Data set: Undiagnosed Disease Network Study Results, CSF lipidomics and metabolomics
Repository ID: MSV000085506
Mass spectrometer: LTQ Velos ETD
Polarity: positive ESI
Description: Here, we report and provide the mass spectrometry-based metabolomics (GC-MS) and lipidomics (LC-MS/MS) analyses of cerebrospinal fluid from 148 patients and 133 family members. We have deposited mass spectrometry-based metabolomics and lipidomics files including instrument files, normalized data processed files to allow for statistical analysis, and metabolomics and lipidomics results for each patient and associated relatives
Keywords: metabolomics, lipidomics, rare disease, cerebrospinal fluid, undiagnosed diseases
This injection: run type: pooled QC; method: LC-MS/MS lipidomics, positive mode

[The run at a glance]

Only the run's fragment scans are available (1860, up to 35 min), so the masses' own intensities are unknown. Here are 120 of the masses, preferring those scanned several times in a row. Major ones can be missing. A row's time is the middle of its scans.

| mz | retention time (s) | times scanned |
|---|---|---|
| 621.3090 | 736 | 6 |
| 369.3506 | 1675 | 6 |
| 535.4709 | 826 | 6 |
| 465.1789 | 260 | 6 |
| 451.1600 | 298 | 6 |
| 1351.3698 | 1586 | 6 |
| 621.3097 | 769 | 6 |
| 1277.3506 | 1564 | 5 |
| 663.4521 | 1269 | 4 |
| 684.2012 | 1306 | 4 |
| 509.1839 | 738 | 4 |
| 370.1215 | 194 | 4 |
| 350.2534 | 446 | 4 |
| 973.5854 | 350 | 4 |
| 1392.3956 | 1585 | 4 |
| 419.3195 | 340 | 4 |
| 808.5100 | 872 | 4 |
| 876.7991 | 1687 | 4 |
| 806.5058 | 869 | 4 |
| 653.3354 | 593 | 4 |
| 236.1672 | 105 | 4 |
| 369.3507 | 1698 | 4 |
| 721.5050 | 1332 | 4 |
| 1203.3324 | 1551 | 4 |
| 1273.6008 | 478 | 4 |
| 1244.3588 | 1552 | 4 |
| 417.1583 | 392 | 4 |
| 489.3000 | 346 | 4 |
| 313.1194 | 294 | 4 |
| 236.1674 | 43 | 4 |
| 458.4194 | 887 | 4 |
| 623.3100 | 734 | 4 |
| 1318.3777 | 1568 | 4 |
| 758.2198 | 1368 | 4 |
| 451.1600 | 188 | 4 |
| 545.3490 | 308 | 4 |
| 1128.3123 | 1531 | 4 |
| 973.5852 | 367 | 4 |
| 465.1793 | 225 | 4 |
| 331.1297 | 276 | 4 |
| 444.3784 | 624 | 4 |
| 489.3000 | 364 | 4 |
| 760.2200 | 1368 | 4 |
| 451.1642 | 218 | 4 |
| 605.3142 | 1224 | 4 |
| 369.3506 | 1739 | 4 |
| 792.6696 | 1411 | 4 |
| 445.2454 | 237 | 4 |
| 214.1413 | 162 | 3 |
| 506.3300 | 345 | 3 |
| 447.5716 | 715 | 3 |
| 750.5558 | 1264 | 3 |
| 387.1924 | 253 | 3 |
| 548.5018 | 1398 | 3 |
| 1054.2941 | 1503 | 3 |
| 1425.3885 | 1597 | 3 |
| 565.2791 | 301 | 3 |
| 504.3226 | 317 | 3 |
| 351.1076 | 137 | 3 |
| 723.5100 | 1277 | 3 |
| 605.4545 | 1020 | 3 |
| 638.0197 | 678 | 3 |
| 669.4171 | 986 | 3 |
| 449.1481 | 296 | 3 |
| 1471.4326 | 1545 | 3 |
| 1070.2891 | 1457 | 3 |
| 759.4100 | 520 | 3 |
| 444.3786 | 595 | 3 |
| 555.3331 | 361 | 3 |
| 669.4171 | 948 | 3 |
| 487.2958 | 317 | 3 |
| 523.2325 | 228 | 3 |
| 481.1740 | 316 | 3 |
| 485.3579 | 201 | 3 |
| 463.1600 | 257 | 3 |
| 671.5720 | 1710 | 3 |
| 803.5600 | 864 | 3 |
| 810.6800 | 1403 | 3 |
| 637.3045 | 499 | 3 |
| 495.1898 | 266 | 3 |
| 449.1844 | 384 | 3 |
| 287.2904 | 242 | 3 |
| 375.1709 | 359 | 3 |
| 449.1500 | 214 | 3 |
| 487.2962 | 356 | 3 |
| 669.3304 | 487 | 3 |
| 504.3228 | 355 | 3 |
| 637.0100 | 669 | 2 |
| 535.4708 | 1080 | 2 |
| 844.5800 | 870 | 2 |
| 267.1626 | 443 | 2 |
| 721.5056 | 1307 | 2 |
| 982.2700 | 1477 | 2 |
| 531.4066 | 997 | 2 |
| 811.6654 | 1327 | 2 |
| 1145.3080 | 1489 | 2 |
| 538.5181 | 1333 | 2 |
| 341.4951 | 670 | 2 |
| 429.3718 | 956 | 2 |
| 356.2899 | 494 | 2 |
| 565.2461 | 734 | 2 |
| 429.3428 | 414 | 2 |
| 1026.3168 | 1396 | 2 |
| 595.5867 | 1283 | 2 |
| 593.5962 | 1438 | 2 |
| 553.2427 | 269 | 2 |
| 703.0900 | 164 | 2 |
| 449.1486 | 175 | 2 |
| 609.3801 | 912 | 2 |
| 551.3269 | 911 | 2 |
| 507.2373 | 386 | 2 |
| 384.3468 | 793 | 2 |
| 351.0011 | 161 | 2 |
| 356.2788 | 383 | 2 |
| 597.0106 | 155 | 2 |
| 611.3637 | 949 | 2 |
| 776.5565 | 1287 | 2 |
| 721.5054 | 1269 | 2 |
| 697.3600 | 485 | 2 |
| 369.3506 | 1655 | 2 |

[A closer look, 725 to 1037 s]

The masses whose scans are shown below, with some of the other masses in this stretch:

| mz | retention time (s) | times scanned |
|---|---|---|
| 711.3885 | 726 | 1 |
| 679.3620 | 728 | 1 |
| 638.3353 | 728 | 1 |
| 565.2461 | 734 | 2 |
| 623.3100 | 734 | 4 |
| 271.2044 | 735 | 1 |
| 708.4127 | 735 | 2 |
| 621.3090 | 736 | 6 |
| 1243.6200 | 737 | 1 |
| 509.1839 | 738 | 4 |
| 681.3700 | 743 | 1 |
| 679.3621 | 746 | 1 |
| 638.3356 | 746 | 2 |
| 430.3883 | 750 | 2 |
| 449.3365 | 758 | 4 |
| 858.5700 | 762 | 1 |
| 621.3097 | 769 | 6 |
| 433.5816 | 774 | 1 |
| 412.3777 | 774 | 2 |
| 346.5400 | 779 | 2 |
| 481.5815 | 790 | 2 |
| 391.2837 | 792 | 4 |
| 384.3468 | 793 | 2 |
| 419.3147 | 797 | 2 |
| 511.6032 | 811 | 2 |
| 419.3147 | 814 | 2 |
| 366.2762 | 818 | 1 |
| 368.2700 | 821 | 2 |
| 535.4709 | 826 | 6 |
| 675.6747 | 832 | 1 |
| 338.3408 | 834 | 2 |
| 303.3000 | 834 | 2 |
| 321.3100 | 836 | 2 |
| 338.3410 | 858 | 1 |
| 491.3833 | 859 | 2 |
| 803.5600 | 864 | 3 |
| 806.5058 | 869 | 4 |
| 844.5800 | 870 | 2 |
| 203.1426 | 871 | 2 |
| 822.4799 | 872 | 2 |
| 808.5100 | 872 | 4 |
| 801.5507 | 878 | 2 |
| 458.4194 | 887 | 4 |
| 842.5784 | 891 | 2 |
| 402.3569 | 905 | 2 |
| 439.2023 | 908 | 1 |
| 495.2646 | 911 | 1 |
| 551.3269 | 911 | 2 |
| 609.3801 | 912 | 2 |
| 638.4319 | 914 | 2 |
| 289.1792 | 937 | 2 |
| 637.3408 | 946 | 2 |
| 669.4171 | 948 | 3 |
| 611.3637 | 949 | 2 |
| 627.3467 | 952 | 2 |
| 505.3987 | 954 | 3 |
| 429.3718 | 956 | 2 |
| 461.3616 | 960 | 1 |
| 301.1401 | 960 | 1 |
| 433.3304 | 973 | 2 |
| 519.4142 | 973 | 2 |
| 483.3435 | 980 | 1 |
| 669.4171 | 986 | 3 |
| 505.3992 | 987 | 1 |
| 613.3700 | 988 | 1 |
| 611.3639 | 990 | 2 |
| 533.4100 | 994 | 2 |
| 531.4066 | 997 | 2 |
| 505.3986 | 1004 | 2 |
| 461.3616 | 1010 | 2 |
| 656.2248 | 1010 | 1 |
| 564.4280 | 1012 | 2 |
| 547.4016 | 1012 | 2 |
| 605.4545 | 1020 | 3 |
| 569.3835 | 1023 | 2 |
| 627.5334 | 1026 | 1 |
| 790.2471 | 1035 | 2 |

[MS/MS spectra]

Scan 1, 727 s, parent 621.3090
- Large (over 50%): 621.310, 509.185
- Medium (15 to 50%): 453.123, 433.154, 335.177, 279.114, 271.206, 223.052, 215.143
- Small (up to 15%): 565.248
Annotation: Likely formula C33H50O7P2 ([M+H]+, ion C33H51O7P2+).
Peak assignments:
  215.143 C15H19O+
  223.052 C11H12O3P+
  271.206 C19H27O+
  279.114 C15H20O3P+
  335.177 C19H28O3P+
  433.154 C19H31O7P2+ (C14H20 lost)
  453.123 C21H27O7P2+ (C12H24 lost)
  509.185 C25H35O7P2+ (C8H16 lost)
  565.248 C29H43O7P2+ (C4H8 lost)
  621.310 precursor

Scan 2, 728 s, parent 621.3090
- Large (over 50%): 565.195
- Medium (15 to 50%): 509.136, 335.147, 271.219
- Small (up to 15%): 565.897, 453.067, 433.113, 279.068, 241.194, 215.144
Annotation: Composition C33H51O7P2+; not identified further. This scan alone may not settle the call. Much of the strong signal is not assigned to this ion.

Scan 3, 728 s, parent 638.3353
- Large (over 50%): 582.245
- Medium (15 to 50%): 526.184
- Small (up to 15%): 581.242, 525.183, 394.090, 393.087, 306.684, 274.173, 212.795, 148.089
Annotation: Composition C33H54NO7P2+; not identified further. Another ion of the same compound would help confirm this. Much of the strong signal is not assigned to this ion.

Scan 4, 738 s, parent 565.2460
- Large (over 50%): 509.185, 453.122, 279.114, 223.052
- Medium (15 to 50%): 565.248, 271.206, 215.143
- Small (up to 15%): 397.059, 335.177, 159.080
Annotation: Best ion formula, uncertain: C29H43O7P2+.
Peak assignments:
  159.080 C11H11O+
  215.143 C15H19O+
  223.052 C11H12O3P+
  271.206 C19H27O+
  279.114 C15H20O3P+
  335.177 C19H28O3P+
  397.059 C17H19O7P2+ (C12H24 lost)
  453.122 C21H27O7P2+ (C8H16 lost)
  509.185 C25H35O7P2+ (C4H8 lost)
  565.248 precursor

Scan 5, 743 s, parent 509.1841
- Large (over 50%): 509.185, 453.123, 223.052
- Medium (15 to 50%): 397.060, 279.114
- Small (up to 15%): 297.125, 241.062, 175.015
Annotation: Reads as metal adduct ion.

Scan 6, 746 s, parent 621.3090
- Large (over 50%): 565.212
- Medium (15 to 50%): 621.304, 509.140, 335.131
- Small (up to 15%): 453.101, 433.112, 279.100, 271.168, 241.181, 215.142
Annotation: Composition C33H51O7P2+; not identified further. This scan alone may not settle the call. Much of the strong signal is not assigned to this ion.

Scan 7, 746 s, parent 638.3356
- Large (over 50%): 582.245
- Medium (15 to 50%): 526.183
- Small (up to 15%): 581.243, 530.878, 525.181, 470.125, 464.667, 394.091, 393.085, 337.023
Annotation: Composition C33H54NO7P2+; not identified further. Another ion of the same compound would help confirm this. Much of the strong signal is not assigned to this ion.

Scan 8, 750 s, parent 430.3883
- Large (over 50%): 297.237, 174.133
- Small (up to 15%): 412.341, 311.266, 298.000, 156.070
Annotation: Best ion formula, uncertain: C25H52NO4+. Much of the strong signal is not assigned to this ion.

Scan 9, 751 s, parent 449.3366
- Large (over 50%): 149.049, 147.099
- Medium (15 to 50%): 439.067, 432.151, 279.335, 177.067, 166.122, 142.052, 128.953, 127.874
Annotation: Composition C26H45N2O4+; not identified further. This scan alone may not settle the call. Much of the strong signal is not assigned to this ion.

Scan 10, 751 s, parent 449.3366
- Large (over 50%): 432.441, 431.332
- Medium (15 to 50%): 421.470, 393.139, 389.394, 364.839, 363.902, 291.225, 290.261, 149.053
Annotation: Composition C26H45N2O4+; not identified further. This scan alone may not settle the call.

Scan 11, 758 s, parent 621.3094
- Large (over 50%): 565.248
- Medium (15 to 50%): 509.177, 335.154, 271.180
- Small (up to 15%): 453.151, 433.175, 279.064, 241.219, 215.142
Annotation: Likely formula C33H50O7P2 ([M+H]+, ion C33H51O7P2+). This scan alone may not settle the call.
Peak assignments:
  215.142 C15H19O+
  335.154 C15H29O4P2+
  565.248 C29H43O7P2+ (C4H8 lost)
Candidates for C33H50O7P2 [M+H]+, with the chance of each:
  CC(C)(C)c1ccc(OP2OCC3(CO2)COP(=O)(Oc2ccc(C(C)(C)C)cc2C(C)(C)C)OC3)c(C(C)(C)C)c1: 29%
  CC(C)(C)c1ccc(OP2(=O)OCC3(CO2)COP(=O)(c2ccc(C(C)(C)C)cc2C(C)(C)C)OC3)c(C(C)(C)C)c1 (in silico): 3%
  none of these: 68%

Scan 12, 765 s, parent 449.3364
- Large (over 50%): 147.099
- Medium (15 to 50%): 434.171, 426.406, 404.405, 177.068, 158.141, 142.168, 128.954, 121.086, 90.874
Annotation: Best ion formula, uncertain: C26H45N2O4+. This scan alone may not settle the call. Much of the strong signal is not assigned to this ion.

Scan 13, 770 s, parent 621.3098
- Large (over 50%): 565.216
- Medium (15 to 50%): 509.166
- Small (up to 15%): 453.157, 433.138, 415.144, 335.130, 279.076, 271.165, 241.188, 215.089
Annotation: Composition C33H51O7P2+; not identified further. This scan alone may not settle the call. Much of the strong signal is not assigned to this ion.

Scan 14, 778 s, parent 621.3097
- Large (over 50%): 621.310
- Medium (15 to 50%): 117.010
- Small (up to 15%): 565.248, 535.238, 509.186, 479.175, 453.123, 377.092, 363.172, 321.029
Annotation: Likely formula C33H50O7P2 ([M+H]+, ion C33H51O7P2+). This scan alone may not settle the call.
Peak assignments:
  321.029 C11H15O7P2+
  363.172 C20H28O4P+
  377.092 C15H23O7P2+
  453.123 C21H27O7P2+ (C12H24 lost)
  479.175 C24H33O6P2+ (C9H18O lost)
  509.186 C25H35O7P2+ (C8H16 lost)
  535.238 C28H41O6P2+ (C5H10O lost)
  565.248 C29H43O7P2+ (C4H8 lost)
  621.310 precursor
Candidates for C33H50O7P2 [M+H]+, with the chance of each:
  CC(C)(C)c1ccc(OP2OCC3(CO2)COP(=O)(Oc2ccc(C(C)(C)C)cc2C(C)(C)C)OC3)c(C(C)(C)C)c1: 29%
  CC(C)(C)c1ccc(OP2(=O)OCC3(CO2)COP(=O)(c2ccc(C(C)(C)C)cc2C(C)(C)C)OC3)c(C(C)(C)C)c1 (in silico): 3%
  none of these: 68%

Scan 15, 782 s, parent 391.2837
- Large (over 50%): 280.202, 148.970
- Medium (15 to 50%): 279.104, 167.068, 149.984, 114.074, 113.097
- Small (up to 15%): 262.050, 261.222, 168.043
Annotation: Best ion formula, uncertain: C24H39O4+. This scan alone may not settle the call. Much of the strong signal is not assigned to this ion.

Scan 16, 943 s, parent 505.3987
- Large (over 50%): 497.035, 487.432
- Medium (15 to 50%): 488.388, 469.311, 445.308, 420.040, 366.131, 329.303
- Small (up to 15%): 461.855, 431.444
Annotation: Best ion formula, uncertain: C30H53N2O4+. This scan alone may not settle the call. Much of the strong signal is not assigned to this ion.

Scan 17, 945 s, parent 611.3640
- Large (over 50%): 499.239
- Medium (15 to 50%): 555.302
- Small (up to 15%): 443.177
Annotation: Best ion formula, uncertain: C40H52O3P+.
Peak assignments:
  443.177 C28H28O3P+ (C12H24 lost)
  499.239 C32H36O3P+ (C8H16 lost)
  555.302 C36H44O3P+ (C4H8 lost)
Candidates for C40H51O3P [M+H]+, with the chance of each:
  CC(C)(C)c1ccc(OP(Oc2ccc(-c3ccccc3)cc2)Oc2ccc(C(C)(C)C)cc2C(C)(C)C)c(C(C)(C)C)c1 (in silico): 10%
  none of these: 90%

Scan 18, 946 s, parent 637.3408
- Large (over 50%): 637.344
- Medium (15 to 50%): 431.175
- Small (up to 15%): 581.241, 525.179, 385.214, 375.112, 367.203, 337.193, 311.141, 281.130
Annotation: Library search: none. Tentative formulas, best first: C34H55O7P2+, score 0.55. The first would be C34H54O7P2 as [M+H]+. Assuming C34H55O7P2+: fragments: 431.175 C20H33O6P2+, 375.112 C16H25O6P2+, 367.203 C20H32O4P+, 337.193 C19H30O3P+, 311.141 C16H24O4P+, 281.130 C15H22O3P+.

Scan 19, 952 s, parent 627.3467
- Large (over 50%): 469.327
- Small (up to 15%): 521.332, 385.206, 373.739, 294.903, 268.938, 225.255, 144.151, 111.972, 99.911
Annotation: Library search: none. Tentative formulas, best first: C31H51N2O11+, score 0.18.

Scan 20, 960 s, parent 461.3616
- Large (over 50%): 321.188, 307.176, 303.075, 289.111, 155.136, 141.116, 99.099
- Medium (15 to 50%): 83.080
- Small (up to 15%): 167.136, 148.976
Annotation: Composition C29H49O4+; not identified further. This scan alone may not settle the call. Much of the strong signal is not assigned to this ion.

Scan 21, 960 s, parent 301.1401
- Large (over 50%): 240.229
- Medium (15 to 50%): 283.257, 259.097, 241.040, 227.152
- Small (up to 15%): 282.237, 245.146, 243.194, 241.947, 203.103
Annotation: Composition C16H22NaO4+; not identified further. Another ion of the same compound would help confirm this.

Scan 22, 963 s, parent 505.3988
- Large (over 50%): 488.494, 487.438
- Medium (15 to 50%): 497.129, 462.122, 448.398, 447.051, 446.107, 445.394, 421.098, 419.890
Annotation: Best ion formula, uncertain: C30H53N2O4+. This scan alone may not settle the call. Much of the strong signal is not assigned to this ion.

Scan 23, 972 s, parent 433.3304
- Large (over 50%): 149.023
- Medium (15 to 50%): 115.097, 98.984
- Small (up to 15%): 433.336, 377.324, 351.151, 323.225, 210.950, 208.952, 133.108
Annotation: Best ion formula, uncertain: C27H45O4+.
Peak assignments:
  149.023 C8H5O3+
  433.336 precursor
Candidates for C27H44O4 [M+H]+, with the chance of each:
  2-O-decyl 1-O-nonyl benzene-1,2-dicarboxylate, CCCCCCCCCCOC(=O)c1ccccc1C(=O)OCCCCCCCCC: 10%
  none of these: 90%

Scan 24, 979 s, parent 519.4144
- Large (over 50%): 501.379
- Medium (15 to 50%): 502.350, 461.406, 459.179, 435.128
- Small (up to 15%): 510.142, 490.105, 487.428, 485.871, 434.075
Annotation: Best ion formula, uncertain: C31H55N2O4+. This scan alone may not settle the call.

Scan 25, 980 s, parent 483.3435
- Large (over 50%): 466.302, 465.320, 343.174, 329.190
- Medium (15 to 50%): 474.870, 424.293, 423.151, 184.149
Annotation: Best ion formula, uncertain: C29H48NaO4+. Another ion of the same compound would help confirm this.

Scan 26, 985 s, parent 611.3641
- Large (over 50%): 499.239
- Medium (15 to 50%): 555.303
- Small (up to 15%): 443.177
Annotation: Best ion formula, uncertain: C40H52O3P+. Class: Benzene and substituted derivatives.
Peak assignments:
  443.177 C28H28O3P+ (C12H24 lost)
  499.239 C32H36O3P+ (C8H16 lost)
  555.303 C36H44O3P+ (C4H8 lost)
Candidates for C40H51O3P [M+H]+, with the chance of each:
  CC(C)(C)c1ccc(OP(Oc2ccc(-c3ccccc3)cc2)Oc2ccc(C(C)(C)C)cc2C(C)(C)C)c(C(C)(C)C)c1 (in silico): 10%
  none of these: 90%

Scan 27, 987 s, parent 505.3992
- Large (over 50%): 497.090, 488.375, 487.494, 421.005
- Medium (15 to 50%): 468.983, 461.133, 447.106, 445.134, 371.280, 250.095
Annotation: Best ion formula, uncertain: C30H53N2O4+. This scan alone may not settle the call. Much of the strong signal is not assigned to this ion.

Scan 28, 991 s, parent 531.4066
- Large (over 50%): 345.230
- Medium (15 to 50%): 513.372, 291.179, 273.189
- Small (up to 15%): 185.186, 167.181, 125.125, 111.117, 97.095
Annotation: Best ion formula, uncertain: C30H59O5S+. This scan alone may not settle the call. Much of the strong signal is not assigned to this ion.

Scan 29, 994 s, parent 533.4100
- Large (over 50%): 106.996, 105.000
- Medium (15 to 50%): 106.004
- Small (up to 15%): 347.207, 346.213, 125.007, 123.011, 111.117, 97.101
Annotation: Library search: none. No formula scored well. Low-mass fragments fit 111.117 C8H15+, 97.101 C7H13+.

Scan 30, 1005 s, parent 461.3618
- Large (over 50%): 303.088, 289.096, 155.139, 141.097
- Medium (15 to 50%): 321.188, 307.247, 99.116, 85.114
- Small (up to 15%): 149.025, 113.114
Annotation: Composition C29H49O4+; not identified further. This scan alone may not settle the call. Much of the strong signal is not assigned to this ion.

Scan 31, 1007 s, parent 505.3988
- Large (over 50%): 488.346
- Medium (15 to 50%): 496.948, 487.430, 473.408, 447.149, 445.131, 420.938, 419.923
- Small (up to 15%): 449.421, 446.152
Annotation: Best ion formula, uncertain: C30H53N2O4+. This scan alone may not settle the call. Much of the strong signal is not assigned to this ion.

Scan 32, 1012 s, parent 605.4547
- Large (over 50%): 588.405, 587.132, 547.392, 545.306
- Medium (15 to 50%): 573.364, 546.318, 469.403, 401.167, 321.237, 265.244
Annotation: Best ion formula, uncertain: C40H61O4+.

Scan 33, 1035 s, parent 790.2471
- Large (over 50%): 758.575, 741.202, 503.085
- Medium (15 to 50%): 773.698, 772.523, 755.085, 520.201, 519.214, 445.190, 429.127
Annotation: Reads as siloxane background ion. This scan alone may not settle the call.

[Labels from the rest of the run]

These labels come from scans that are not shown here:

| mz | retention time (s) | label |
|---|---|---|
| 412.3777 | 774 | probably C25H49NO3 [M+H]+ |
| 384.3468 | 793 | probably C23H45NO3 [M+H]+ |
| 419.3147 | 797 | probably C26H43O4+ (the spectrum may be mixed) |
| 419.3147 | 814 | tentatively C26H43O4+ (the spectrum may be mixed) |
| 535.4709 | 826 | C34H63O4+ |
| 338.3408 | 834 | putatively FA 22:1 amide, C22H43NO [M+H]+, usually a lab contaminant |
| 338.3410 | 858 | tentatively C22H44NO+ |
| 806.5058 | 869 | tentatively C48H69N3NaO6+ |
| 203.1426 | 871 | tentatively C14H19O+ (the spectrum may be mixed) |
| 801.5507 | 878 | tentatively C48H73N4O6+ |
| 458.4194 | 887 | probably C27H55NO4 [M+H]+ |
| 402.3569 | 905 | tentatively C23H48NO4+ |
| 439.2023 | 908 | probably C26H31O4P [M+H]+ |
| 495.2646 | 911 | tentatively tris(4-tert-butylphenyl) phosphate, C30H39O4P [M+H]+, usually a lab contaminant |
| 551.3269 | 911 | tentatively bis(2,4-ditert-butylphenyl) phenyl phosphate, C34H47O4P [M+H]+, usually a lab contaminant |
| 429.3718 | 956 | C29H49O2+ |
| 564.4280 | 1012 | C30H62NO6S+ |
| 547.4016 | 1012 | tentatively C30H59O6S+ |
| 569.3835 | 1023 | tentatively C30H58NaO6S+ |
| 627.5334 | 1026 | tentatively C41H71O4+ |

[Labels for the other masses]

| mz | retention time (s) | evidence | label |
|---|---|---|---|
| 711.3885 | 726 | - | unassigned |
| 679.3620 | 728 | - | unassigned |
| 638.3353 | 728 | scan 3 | probably C33H54NO7P2+ (the spectrum may be mixed) |
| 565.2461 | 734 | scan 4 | tentatively C29H43O7P2+ |
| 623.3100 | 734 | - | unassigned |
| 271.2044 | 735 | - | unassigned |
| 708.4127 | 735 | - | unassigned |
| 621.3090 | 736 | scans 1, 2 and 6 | probably C33H50O7P2 [M+H]+ |
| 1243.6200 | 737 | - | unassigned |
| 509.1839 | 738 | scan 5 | probably a metal adduct ion |
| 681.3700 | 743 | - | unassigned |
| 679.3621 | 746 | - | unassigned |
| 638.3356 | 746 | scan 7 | probably C33H54NO7P2+ (the spectrum may be mixed) |
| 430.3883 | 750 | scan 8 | tentatively C25H52NO4+ (the spectrum may be mixed) |
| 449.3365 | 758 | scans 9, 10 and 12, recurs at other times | probably C26H45N2O4+ (the spectrum may be mixed) (perhaps background, or a peak's tail) |
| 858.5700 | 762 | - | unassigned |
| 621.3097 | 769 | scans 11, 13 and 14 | probably C33H50O7P2 [M+H]+ |
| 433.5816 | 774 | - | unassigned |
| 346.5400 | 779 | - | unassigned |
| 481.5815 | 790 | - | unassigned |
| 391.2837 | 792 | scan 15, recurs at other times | tentatively C24H39O4+ (the spectrum may be mixed) (perhaps background, or a peak's tail) |
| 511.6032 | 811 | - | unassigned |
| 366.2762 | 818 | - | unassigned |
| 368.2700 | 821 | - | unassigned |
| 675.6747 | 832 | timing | probably [2M+H]+ of the molecule that gives 338.3408 (putatively FA 22:1 amide), usually a lab contaminant |
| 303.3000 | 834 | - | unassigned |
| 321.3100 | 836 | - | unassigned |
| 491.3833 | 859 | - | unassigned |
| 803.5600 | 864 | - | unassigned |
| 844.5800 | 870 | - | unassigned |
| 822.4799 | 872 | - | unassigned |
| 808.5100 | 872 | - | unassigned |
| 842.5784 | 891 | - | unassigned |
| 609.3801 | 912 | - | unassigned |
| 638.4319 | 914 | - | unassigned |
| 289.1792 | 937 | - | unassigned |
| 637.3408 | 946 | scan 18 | unassigned |
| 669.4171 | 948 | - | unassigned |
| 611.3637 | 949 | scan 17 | tentatively C40H52O3P+ |
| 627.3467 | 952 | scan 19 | unassigned |
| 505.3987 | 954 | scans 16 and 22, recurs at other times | tentatively C30H53N2O4+ (the spectrum may be mixed) (perhaps background, or a peak's tail) |
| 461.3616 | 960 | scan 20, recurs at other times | probably C29H49O4+ (the spectrum may be mixed) (perhaps background, or a peak's tail) |
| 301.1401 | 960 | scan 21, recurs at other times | probably C16H22NaO4+ (perhaps background, or a peak's tail) |
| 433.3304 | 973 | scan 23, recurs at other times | tentatively C27H45O4+ (perhaps background, or a peak's tail) |
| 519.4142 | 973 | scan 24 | tentatively C31H55N2O4+ |
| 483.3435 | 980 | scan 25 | tentatively C29H48NaO4+ |
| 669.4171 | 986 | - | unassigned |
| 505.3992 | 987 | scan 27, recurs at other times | tentatively C30H53N2O4+ (the spectrum may be mixed) (perhaps background, or a peak's tail) |
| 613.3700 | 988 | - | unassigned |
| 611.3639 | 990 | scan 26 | tentatively C40H52O3P+ |
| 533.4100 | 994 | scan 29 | unassigned |
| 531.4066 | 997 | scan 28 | tentatively C30H59O5S+ (the spectrum may be mixed) |
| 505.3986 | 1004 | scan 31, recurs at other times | tentatively C30H53N2O4+ (the spectrum may be mixed) (perhaps background, or a peak's tail) |
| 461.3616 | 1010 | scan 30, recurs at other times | probably C29H49O4+ (the spectrum may be mixed) (perhaps background, or a peak's tail) |
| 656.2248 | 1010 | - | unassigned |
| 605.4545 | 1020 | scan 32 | tentatively C40H61O4+ |
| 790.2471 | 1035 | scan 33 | probably a siloxane background ion |

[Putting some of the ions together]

- At 834 s, 2 masses probably come from one molecule, putatively FA 22:1 amide (C22H43NO), usually a lab contaminant: 338.3408 [M+H]+ and 675.6747 [2M+H]+.